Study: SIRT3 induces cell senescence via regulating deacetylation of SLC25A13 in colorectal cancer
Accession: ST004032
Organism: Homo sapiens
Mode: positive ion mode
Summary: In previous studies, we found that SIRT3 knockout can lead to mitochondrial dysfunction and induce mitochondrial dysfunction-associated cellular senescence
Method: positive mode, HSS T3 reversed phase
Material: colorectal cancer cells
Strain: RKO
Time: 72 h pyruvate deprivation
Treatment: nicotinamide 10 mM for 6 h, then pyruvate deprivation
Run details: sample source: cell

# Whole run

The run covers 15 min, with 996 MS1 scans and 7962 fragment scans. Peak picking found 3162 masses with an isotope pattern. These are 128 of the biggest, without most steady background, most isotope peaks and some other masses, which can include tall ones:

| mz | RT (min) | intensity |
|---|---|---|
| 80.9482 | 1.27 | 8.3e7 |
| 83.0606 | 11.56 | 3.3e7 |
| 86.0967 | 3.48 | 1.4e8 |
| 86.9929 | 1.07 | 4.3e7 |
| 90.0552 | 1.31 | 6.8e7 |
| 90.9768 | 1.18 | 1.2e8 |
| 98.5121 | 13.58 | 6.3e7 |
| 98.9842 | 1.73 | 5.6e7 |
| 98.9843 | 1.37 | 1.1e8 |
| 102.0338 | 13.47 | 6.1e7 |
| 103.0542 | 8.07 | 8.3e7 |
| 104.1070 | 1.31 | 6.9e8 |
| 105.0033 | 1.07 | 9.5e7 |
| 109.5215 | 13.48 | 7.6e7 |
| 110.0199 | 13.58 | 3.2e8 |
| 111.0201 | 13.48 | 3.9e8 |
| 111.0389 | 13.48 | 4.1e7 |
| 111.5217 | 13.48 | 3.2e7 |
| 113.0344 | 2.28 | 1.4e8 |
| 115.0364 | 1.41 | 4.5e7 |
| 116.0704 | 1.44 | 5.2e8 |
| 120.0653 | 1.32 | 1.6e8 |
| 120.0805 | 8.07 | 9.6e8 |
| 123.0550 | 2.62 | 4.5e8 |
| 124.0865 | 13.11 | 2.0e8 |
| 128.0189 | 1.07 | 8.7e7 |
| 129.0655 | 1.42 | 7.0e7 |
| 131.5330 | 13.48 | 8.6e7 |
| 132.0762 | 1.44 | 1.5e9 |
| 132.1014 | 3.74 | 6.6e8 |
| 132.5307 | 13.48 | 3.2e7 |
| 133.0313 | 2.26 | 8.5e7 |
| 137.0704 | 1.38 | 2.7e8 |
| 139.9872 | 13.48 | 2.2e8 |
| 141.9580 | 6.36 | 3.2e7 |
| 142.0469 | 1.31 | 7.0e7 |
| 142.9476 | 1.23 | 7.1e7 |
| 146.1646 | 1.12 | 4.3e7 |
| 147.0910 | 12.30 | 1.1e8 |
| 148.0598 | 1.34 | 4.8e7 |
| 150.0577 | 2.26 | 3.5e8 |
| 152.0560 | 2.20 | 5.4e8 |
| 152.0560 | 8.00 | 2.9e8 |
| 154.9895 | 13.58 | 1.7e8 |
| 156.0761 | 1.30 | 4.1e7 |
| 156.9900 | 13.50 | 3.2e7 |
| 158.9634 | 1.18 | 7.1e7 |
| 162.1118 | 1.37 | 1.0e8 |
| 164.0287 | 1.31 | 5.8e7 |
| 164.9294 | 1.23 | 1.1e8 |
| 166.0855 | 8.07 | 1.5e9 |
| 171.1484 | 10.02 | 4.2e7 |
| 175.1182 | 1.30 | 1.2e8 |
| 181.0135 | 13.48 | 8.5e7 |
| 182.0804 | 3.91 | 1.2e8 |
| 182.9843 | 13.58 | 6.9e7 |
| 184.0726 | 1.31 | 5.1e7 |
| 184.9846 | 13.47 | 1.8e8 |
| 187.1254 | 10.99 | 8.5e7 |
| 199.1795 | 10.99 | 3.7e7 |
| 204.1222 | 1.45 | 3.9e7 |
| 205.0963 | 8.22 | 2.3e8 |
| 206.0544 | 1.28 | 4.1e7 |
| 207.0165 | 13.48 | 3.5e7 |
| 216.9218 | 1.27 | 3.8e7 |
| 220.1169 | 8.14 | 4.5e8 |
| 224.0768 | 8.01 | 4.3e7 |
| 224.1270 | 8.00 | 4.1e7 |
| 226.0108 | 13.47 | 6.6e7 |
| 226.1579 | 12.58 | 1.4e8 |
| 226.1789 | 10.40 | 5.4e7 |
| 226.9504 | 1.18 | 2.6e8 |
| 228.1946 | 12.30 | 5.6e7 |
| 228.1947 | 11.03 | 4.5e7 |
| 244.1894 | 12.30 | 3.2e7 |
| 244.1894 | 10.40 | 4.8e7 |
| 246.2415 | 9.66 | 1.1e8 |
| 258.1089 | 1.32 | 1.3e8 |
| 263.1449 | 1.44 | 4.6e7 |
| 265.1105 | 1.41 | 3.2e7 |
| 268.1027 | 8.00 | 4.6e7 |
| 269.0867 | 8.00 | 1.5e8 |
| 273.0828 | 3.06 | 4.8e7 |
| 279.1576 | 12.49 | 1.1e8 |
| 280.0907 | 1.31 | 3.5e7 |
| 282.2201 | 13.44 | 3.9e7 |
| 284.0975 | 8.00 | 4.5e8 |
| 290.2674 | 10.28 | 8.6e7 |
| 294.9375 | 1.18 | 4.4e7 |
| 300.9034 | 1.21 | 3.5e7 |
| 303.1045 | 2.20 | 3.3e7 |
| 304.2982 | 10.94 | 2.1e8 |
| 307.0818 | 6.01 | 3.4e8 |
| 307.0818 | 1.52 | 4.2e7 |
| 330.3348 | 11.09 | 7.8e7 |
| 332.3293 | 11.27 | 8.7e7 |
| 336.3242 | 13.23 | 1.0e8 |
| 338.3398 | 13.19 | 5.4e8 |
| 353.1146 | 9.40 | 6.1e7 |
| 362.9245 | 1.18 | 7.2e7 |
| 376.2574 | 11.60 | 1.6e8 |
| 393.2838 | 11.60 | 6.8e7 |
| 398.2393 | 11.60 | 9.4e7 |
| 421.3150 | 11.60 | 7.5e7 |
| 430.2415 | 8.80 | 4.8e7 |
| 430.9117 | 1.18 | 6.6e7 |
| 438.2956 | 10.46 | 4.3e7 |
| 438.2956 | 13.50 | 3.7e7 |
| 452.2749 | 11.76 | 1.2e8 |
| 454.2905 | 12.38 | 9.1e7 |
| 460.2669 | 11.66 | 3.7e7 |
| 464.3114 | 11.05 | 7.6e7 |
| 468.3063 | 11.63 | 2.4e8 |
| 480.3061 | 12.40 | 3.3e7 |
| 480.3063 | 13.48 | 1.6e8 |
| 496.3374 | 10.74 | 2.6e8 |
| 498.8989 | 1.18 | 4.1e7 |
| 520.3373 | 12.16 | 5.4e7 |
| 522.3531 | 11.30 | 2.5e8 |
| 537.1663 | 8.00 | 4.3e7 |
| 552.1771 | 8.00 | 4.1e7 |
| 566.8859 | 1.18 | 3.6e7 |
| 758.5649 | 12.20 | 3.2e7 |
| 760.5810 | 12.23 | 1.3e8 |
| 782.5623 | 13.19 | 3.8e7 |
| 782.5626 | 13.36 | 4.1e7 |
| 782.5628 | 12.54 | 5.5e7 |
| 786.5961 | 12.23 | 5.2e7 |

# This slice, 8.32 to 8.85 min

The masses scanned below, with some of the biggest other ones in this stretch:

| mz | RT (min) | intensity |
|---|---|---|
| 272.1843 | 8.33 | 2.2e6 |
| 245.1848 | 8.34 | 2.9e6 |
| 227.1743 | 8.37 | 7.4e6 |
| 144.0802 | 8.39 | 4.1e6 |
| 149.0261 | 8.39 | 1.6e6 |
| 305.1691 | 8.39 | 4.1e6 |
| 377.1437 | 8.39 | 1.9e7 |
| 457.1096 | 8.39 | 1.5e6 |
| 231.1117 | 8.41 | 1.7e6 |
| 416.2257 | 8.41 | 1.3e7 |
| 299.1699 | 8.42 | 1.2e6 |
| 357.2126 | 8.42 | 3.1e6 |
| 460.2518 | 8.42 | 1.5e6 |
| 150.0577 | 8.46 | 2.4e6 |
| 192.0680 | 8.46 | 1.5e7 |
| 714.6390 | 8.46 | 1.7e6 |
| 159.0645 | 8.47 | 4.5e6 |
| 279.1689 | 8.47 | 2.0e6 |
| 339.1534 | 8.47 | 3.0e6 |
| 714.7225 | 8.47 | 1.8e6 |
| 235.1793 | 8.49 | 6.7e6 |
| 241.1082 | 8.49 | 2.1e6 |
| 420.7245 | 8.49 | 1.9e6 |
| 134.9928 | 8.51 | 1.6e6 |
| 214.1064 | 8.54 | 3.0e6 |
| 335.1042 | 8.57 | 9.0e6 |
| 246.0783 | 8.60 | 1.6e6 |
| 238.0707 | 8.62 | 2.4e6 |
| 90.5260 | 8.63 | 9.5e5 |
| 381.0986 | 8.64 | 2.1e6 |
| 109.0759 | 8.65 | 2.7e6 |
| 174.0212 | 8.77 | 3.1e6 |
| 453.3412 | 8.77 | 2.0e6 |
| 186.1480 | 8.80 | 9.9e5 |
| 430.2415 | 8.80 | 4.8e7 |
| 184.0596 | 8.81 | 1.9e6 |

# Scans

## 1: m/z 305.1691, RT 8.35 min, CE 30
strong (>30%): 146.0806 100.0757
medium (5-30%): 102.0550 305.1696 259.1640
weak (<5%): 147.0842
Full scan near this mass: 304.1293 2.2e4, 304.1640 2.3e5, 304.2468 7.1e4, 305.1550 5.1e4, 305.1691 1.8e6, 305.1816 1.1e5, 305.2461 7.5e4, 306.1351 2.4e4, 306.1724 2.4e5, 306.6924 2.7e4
Likely formula C13H24N2O6 ([M+H]+, ion C13H25N2O6+). Class: Carboxylic acids and derivatives.
Ranked candidates for C13H24N2O6 [M+H]+:
  CCC(C)C(NC(=O)C(NC(C)C(=O)O)C(C)O)C(=O)O (in silico) (0.05)
  CCC(C)C(NC(=O)C(C)NC(C(=O)O)C(C)O)C(=O)O (in silico) (0.05)
  none of these (0.90)
Assigned peaks:
  m/z 100.0757 C5H10NO+
  m/z 102.0550 C4H8NO2+
  m/z 146.0806 C6H12NO3+
  m/z 259.1640 C12H23N2O4+ (loss of CH2O2)
  m/z 305.1696 precursor

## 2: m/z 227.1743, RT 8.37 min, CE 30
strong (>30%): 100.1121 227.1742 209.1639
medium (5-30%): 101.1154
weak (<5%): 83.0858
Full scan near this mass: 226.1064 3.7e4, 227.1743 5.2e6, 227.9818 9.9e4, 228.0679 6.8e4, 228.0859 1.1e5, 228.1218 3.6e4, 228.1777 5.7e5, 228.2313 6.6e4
Ion formula C12H23N2O2+; adduct and structure open.
Assigned peaks:
  m/z 83.0858 C6H11+
  m/z 100.1121 C6H14N+
  m/z 209.1639 C12H21N2O+ (loss of H2O)
  m/z 227.1742 precursor

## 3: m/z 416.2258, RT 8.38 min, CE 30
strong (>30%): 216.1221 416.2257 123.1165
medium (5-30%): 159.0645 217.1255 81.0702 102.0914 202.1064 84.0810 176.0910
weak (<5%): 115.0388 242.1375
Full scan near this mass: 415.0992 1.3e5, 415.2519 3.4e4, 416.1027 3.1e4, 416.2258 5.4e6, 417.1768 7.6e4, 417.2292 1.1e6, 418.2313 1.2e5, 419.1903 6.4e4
Tentative composition C20H34NO8+.
Assigned peaks:
  m/z 81.0702 C6H9+
  m/z 84.0810 C5H10N+
  m/z 102.0914 C5H12NO+
  m/z 115.0388 C5H7O3+
  m/z 123.1165 C9H15+
  m/z 159.0645 C7H11O4+
  m/z 176.0910 C7H14NO4+
  m/z 202.1064 C9H16NO4+
  m/z 216.1221 C10H18NO4+
  m/z 242.1375 C12H20NO4+
  m/z 416.2257 precursor

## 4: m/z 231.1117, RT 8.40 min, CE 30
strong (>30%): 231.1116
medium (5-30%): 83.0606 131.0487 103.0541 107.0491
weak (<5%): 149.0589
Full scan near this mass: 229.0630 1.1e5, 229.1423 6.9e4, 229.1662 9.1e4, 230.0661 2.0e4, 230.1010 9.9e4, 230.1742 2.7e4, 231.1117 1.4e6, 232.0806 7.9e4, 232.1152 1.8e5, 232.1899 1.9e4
Likely formula C13H14N2O2 ([M+H]+, ion C13H15N2O2+).
Ranked candidates for C13H14N2O2 [M+H]+:
  2-(4-methylimidazol-1-yl)-3-phenylpropanoic acid, Cc1cn(C(Cc2ccccc2)C(=O)O)cn1 (0.41)
  2-(5-methylimidazol-1-yl)-3-phenylpropanoic acid, Cc1cncn1C(Cc1ccccc1)C(=O)O (0.11)
  2-(2-methylimidazol-1-yl)-3-phenylpropanoic acid, Cc1nccn1C(Cc1ccccc1)C(=O)O (0.07)
  none of these (0.41)
Assigned peaks:
  m/z 83.0606 C4H7N2+
  m/z 103.0541 C8H7+
  m/z 107.0491 C7H7O+
  m/z 131.0487 C9H7O+
  m/z 149.0589 C9H9O2+ (loss of C4H6N2)
  m/z 231.1116 precursor

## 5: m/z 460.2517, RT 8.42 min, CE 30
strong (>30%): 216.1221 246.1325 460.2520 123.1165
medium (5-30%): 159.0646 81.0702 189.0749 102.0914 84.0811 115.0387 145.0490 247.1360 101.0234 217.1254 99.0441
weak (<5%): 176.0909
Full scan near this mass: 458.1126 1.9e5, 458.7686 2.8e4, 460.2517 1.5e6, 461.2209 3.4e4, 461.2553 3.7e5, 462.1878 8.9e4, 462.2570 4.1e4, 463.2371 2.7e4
Tentative composition C22H38NO9+.
Assigned peaks:
  m/z 81.0702 C6H9+
  m/z 84.0811 C5H10N+
  m/z 99.0441 C5H7O2+
  m/z 101.0234 C4H5O3+
  m/z 102.0914 C5H12NO+
  m/z 115.0387 C5H7O3+
  m/z 123.1165 C9H15+
  m/z 145.0490 C6H9O4+
  m/z 159.0646 C7H11O4+
  m/z 176.0909 C7H14NO4+
  m/z 189.0749 C8H13O5+
  m/z 216.1221 C10H18NO4+
  m/z 246.1325 C11H20NO5+
  m/z 460.2520 precursor

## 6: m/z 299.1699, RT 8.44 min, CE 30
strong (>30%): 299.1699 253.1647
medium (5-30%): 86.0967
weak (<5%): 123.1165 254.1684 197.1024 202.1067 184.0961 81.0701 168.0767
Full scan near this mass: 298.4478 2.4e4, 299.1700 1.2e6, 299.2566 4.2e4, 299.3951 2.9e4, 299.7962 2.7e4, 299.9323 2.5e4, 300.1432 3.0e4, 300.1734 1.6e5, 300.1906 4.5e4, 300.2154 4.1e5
Tentative composition C13H23N4O4+.
Assigned peaks:
  m/z 81.0701 C6H9+
  m/z 86.0967 C5H12N+
  m/z 123.1165 C9H15+
  m/z 168.0767 C7H10N3O2+
  m/z 184.0961 C9H14NO3+
  m/z 197.1024 C8H13N4O2+
  m/z 202.1067 C9H16NO4+ (loss of C4H7N3)
  m/z 253.1647 C12H21N4O2+ (loss of CH2O2)
  m/z 299.1699 precursor

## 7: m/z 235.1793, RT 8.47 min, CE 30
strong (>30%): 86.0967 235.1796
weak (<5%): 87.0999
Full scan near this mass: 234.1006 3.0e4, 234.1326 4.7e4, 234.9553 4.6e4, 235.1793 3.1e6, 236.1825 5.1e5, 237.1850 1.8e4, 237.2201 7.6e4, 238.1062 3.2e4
Likely formula C14H22N2O ([M+H]+, ion C14H23N2O+).
Assigned peaks:
  m/z 86.0967 C5H12N+
  m/z 235.1796 precursor

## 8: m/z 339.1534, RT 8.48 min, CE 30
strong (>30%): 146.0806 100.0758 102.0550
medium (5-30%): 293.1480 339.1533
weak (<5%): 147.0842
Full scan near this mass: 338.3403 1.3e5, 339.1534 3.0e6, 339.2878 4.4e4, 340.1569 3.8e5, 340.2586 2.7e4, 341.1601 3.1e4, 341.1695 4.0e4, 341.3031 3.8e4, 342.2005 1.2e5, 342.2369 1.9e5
Likely formula C16H22N2O6 ([M+H]+, ion C16H23N2O6+). Class: Carboxylic acids and derivatives.
Assigned peaks:
  m/z 100.0758 C5H10NO+
  m/z 102.0550 C4H8NO2+
  m/z 146.0806 C6H12NO3+
  m/z 339.1533 precursor

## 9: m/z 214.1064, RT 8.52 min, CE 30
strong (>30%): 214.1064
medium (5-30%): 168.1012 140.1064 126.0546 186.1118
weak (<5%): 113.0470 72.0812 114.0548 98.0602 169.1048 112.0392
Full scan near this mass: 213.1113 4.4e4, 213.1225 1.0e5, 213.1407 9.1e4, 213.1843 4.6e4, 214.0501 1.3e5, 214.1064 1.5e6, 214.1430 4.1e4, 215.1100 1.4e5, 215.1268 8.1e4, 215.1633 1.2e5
Likely formula C10H15NO4 ([M+H]+, ion C10H16NO4+). Class: Carboxylic acids and derivatives.
Ranked candidates for C10H15NO4 [M+H]+:
  Cc1cc(O)n(C(C(=O)O)C(C)C)c1O (in silico) (0.05)
  2-(2,3-dihydrofuran-4-carbonylamino)-3-methylbutanoic acid, CC(C)C(NC(=O)C1=COCC1)C(=O)O (0.05)
  none of these (0.90)
Assigned peaks:
  m/z 72.0812 C4H10N+
  m/z 98.0602 C5H8NO+
  m/z 112.0392 C5H6NO2+
  m/z 114.0548 C5H8NO2+
  m/z 126.0546 C6H8NO2+ (loss of C4H8O2)
  m/z 140.1064 C8H14NO+ (loss of C2H2O3)
  m/z 168.1012 C9H14NO2+ (loss of CH2O2)
  m/z 186.1118 C9H16NO3+ (loss of CO)
  m/z 214.1064 precursor

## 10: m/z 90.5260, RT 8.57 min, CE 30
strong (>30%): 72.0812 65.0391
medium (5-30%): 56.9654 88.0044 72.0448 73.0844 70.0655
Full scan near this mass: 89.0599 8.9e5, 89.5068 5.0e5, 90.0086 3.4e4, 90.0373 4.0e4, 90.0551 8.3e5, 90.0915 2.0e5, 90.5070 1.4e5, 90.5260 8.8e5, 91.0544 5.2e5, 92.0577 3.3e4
No confident formula. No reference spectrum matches. The spectrum may be mixed.

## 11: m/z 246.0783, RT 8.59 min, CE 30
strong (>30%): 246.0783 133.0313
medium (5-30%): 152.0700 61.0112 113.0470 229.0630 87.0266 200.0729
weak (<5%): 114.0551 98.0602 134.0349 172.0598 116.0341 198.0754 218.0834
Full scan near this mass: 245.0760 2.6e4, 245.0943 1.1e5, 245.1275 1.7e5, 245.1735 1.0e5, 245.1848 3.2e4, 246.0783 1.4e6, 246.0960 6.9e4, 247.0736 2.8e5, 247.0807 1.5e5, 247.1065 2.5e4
Ion formula C10H16NO4S+; adduct and structure open. Class: Carboxylic acids and derivatives.
Assigned peaks:
  m/z 61.0112 C2H5S+
  m/z 87.0266 C4H7S+
  m/z 98.0602 C5H8NO+
  m/z 114.0551 C5H8NO2+
  m/z 116.0341 C4H6NO3+
  m/z 133.0313 C5H9O2S+
  m/z 152.0700 C8H10NO2+ (loss of C2H6O2S)
  m/z 172.0598 C7H10NO4+ (loss of C3H6S)
  m/z 198.0754 C9H12NO4+ (loss of CH4S)
  m/z 200.0729 C9H14NO2S+ (loss of CH2O2)
  m/z 218.0834 C9H16NO3S+ (loss of CO)
  m/z 246.0783 precursor

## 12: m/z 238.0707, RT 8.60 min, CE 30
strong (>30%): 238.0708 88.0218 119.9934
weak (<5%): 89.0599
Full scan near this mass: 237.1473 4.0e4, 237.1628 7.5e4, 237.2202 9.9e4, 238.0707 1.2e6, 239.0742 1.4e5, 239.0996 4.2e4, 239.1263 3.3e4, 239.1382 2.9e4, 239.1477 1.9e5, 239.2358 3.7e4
Tentative composition C12H16NS2+.
Ranked candidates for C12H17NOS2 [M+H-H2O]+:
  CC(SC(=S)N(C)C)C(O)c1ccccc1 (in silico) (0.07)
  CN(C)C(=S)SCC(C)(O)c1ccccc1 (in silico) (0.04)
  none of these (0.89)
Assigned peaks:
  m/z 88.0218 C3H6NS+
  m/z 119.9934 C3H6NS2+
  m/z 238.0708 precursor

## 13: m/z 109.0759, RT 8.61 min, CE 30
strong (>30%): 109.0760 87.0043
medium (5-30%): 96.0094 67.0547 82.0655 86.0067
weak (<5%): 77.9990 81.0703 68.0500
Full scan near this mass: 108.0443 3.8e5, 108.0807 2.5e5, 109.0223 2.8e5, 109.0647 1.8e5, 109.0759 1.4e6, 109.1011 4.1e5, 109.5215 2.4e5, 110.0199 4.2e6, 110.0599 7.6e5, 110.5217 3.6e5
Likely formula C6H8N2 ([M+H]+, ion C6H9N2+).

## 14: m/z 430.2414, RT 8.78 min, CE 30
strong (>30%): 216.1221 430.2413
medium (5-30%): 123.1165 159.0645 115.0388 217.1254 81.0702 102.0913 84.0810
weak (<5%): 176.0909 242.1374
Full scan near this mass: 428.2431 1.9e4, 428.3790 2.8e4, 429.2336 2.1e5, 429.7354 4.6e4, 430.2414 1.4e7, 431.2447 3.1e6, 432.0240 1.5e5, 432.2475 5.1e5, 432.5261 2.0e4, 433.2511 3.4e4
Ion formula C21H36NO8+; adduct and structure open. Class: Carboxylic acids and derivatives.
Assigned peaks:
  m/z 81.0702 C6H9+
  m/z 84.0810 C5H10N+
  m/z 102.0913 C5H12NO+
  m/z 115.0388 C5H7O3+
  m/z 123.1165 C9H15+
  m/z 159.0645 C7H11O4+
  m/z 176.0909 C7H14NO4+
  m/z 216.1221 C10H18NO4+
  m/z 242.1374 C12H20NO4+
  m/z 430.2413 precursor

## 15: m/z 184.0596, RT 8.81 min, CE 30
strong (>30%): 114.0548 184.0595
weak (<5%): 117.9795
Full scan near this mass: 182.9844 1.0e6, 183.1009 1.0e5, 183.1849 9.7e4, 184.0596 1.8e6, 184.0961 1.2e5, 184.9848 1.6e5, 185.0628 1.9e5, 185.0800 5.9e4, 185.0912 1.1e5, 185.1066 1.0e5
Ion formula C8H10NO4+; adduct and structure open.
Assigned peaks:
  m/z 114.0548 C5H8NO2+ (loss of C3H2O2)
  m/z 184.0595 precursor

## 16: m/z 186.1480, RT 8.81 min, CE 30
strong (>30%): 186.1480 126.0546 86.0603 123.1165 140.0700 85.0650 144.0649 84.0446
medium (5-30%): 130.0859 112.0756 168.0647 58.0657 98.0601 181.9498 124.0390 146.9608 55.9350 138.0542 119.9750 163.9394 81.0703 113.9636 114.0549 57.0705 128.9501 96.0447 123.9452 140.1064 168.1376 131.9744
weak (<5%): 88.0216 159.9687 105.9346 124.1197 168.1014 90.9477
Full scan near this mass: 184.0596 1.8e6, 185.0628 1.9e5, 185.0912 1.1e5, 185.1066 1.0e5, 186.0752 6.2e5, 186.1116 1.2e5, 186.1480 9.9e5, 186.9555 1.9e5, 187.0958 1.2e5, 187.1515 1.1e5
Ion formula C10H20NO2+; adduct and structure open.
Assigned peaks:
  m/z 57.0705 C4H9+
  m/z 58.0657 C3H8N+
  m/z 81.0703 C6H9+
  m/z 84.0446 C4H6NO+
  m/z 85.0650 C5H9O+
  m/z 86.0603 C4H8NO+
  m/z 96.0447 C5H6NO+
  m/z 98.0601 C5H8NO+ (loss of C5H12O)
  m/z 112.0756 C6H10NO+ (loss of C4H10O)
  m/z 114.0549 C5H8NO2+ (loss of C5H12)
  m/z 123.1165 C9H15+ (loss of CH5NO2)
  m/z 130.0859 C6H12NO2+ (loss of C4H8)
  m/z 140.1064 C8H14NO+ (loss of C2H6O)
  m/z 168.1376 C10H18NO+ (loss of H2O)
  m/z 186.1480 precursor

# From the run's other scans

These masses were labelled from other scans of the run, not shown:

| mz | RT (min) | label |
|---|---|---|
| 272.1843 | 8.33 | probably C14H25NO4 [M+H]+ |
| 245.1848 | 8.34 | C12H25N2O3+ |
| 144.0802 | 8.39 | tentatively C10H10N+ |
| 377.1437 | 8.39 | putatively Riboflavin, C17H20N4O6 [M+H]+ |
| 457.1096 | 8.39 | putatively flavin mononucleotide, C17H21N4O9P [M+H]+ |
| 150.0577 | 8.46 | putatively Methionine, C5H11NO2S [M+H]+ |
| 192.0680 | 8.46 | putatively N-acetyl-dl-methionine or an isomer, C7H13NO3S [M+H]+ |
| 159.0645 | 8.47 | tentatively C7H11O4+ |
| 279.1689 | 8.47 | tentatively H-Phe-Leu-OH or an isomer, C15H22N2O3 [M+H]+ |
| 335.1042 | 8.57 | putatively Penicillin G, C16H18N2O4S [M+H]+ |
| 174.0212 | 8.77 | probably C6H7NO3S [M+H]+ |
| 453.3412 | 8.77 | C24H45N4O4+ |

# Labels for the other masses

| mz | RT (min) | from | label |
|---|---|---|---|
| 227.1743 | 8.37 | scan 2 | C12H23N2O2+ |
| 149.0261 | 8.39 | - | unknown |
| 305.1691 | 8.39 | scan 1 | probably C13H24N2O6 [M+H]+ |
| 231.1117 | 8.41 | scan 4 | probably C13H14N2O2 [M+H]+ |
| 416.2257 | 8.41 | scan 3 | tentatively C20H34NO8+ |
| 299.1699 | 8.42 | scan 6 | tentatively C13H23N4O4+ |
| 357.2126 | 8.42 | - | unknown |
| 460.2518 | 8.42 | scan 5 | tentatively C22H38NO9+ |
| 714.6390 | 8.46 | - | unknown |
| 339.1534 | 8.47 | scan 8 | probably C16H22N2O6 [M+H]+ |
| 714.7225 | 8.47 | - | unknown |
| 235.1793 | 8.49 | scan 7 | probably C14H22N2O [M+H]+ |
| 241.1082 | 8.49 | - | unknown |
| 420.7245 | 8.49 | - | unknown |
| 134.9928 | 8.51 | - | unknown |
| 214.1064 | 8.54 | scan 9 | probably C10H15NO4 [M+H]+ |
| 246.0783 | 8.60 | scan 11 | C10H16NO4S+ |
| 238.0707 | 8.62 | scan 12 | tentatively C12H16NS2+ |
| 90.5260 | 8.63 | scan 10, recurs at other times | unknown (perhaps background, or a peak's tail) |
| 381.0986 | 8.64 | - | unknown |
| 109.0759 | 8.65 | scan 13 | probably C6H8N2 [M+H]+ |
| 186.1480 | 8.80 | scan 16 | C10H20NO2+ |
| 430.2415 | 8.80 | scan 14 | C21H36NO8+ |
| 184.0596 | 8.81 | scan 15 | C8H10NO4+ |